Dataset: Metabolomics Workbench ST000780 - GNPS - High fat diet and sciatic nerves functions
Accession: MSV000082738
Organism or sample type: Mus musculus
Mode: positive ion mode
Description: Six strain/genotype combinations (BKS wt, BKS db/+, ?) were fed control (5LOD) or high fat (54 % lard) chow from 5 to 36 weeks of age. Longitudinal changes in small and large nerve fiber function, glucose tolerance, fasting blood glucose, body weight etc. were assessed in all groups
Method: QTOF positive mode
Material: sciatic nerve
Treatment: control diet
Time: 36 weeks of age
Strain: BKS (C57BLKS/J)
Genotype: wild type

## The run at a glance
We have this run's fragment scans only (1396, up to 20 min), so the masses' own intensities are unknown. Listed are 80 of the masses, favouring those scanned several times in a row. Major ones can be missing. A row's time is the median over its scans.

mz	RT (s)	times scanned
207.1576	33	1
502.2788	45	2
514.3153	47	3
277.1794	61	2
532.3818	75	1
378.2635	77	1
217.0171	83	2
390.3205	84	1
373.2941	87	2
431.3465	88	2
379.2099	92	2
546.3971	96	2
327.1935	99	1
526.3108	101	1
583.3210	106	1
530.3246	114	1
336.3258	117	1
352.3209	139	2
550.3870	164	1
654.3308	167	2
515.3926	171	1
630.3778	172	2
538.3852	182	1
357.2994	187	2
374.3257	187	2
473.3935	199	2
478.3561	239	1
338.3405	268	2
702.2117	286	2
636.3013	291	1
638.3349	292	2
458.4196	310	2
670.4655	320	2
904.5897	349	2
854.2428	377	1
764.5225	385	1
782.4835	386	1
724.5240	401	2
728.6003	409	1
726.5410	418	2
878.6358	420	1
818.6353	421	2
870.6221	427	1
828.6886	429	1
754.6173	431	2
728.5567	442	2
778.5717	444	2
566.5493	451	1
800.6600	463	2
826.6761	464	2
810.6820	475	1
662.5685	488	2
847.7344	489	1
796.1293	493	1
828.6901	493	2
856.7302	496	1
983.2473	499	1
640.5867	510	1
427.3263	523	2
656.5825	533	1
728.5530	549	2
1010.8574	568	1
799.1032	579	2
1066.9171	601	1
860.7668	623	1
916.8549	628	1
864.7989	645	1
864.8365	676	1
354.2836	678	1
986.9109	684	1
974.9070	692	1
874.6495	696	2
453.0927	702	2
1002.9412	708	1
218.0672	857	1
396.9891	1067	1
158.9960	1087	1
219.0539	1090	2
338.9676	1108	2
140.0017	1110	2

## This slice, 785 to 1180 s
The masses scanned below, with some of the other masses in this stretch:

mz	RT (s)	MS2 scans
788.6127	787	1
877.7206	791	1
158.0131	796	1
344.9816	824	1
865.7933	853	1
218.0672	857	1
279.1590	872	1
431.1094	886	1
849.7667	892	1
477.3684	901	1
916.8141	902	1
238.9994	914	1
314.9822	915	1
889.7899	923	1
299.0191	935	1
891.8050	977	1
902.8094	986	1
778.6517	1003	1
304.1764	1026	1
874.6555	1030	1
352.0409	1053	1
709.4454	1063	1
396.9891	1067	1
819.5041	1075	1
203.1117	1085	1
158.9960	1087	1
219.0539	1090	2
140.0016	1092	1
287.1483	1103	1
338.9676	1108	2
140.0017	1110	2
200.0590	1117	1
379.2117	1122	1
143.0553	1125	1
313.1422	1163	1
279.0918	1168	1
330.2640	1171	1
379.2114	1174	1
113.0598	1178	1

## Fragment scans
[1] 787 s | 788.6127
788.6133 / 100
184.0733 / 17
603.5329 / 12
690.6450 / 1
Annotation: Probably PC 36:1, C44H86NO8P, as [M+H]+.
Annotated peaks: 184.0733 C5H15NO4P+; 603.5329 C39H71O4+; 788.6133 C44H87NO8P+ precursor

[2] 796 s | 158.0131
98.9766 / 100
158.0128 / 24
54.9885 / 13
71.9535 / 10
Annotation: Likely inorganic or metal-containing ion.

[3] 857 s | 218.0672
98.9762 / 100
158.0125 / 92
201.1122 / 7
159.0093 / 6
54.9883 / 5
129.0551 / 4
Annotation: Reads as calcium adduct ion (CaC5H17NO4Na+).

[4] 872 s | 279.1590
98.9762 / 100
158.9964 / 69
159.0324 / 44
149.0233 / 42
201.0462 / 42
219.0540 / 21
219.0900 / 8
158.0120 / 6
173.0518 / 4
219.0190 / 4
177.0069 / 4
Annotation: Reads as calcium adduct ion (CaC10H27N2O4+).

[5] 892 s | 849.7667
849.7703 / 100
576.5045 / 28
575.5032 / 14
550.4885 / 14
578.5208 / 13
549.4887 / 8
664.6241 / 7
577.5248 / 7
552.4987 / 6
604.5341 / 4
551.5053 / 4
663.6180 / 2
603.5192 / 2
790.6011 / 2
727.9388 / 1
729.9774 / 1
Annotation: Best ion formula, uncertain: C53H102NO6+. What was isolated is the M+1 isotope of that ion.

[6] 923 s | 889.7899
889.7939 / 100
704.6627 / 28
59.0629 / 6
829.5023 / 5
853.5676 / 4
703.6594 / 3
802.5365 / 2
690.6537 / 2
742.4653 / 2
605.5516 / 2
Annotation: Best ion formula, uncertain: C55H105N2O6+. Another ion of the same compound would help confirm this.

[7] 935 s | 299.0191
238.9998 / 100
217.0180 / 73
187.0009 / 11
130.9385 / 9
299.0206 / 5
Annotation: Mass differences fit C2H4O2 to 238.9998. Ranked ion formulas (unconfirmed): C10H12NaO7S+, score 0.47.

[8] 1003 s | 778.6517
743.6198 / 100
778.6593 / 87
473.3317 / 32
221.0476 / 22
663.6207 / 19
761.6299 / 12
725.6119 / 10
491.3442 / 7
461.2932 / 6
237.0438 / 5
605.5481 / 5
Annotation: Mass differences fit NH3 to 761.6299, H2O + NH3 to 743.6198.

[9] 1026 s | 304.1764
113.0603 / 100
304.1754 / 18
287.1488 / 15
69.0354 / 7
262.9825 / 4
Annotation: Tentatively C=C(C)C(=O)OCCOCCOCCOC(=O)C(=C)C or a related isomer (C14H22O6, [M+NH4]+). Class: Carboxylic acids and derivatives.
Annotated peaks: 113.0603 C6H9O2+; 287.1488 C14H23O6+; 304.1754 C14H26NO6+ precursor
Chance of each structure for C14H22O6 [M+NH4]+: C=C(C)C(=O)OCCOCCOCCOC(=O)C(=C)C: 47%; none of these: 53%

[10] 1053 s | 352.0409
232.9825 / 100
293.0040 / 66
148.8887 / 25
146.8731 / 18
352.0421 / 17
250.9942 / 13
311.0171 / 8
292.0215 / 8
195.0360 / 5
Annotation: Ranked ion formulas (unconfirmed): C14H14N3O4S2+, score 0.45.

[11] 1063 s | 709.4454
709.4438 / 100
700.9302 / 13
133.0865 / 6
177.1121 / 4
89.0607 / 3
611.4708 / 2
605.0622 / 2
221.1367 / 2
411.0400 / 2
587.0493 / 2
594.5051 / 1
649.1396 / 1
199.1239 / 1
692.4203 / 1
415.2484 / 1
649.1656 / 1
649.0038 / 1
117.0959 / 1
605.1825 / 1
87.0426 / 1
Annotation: Mass differences fit H3PO4 to 611.4708. Small ions: 133.0865 C6H13O3+, 89.0607 C4H9O2+. Commonly read as 133.0865 (polyethylene glycol unit), 89.0607 (polyethylene glycol unit), though other structures fit.

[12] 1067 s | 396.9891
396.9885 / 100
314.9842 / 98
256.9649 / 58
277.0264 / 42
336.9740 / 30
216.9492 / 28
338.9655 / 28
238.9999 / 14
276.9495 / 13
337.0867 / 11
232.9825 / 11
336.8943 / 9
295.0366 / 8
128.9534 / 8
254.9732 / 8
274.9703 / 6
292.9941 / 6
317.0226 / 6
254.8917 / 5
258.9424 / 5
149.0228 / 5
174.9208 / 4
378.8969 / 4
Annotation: Likely inorganic or metal-containing ion.

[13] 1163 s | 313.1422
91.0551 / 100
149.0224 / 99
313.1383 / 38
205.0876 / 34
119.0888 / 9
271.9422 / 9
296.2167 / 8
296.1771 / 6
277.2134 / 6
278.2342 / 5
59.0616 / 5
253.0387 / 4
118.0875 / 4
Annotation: Best ion formula, uncertain: C19H21O4+. This spectrum alone may not be enough to confirm it.
Annotated peaks: 91.0551 C7H7+; 149.0224 C8H5O3+; 205.0876 C12H13O3+
Chance of each structure for C19H20O4 [M+H]+: Benzyl butyl phthalate, CCCCOC(=O)c1ccccc1C(=O)OCc1ccccc1: 48%; none of these: 52%

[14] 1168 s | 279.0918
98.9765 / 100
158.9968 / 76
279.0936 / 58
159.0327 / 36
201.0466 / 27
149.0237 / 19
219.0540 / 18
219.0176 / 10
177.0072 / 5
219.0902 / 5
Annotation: The ion is C18H16OP+. Much of the strong signal is not assigned to this ion.

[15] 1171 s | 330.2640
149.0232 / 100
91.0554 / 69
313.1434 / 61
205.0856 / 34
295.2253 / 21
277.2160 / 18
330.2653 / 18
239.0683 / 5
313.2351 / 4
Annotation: The ion is C18H36NO4+.

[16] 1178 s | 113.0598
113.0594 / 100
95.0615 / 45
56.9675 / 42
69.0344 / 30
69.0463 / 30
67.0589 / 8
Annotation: Best ion formula, uncertain: C6H9O2+.

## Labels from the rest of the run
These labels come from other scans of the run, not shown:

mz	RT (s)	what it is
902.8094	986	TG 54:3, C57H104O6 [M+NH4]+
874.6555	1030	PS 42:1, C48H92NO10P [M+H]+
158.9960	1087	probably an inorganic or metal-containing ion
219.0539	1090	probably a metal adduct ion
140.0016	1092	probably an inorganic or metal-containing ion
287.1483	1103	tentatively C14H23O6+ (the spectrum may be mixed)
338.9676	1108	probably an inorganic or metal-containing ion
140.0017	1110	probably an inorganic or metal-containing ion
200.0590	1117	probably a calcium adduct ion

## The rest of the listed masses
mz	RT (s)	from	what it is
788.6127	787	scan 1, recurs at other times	likely PC 36:1, C44H86NO8P [M+H]+ (perhaps background, or a peak's tail)
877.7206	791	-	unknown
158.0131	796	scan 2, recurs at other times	probably an inorganic or metal-containing ion (perhaps background, or a peak's tail)
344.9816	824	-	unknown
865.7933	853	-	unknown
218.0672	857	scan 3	probably a calcium adduct ion
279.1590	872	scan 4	probably a calcium adduct ion
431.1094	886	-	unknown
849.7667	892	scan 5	perhaps an isotope peak of C53H102NO6+
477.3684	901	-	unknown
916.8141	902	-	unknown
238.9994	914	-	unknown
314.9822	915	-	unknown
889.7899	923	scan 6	tentatively C55H105N2O6+
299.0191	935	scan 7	unknown
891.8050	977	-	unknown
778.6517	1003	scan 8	unknown
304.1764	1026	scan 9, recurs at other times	tentatively C=C(C)C(=O)OCCOCCOCCOC(=O)C(=C)C or an isomer, C14H22O6 [M+NH4]+, usually a lab contaminant (perhaps background, or a peak's tail)
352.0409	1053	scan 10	unknown
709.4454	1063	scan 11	unknown
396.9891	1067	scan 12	probably an inorganic or metal-containing ion
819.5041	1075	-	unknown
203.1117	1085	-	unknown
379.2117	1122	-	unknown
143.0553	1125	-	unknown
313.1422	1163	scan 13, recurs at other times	tentatively C19H21O4+ (perhaps background, or a peak's tail)
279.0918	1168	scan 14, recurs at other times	probably C18H16OP+ (the spectrum may be mixed) (perhaps background, or a peak's tail)
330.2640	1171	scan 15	probably C18H36NO4+
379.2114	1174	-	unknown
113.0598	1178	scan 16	tentatively C6H9O2+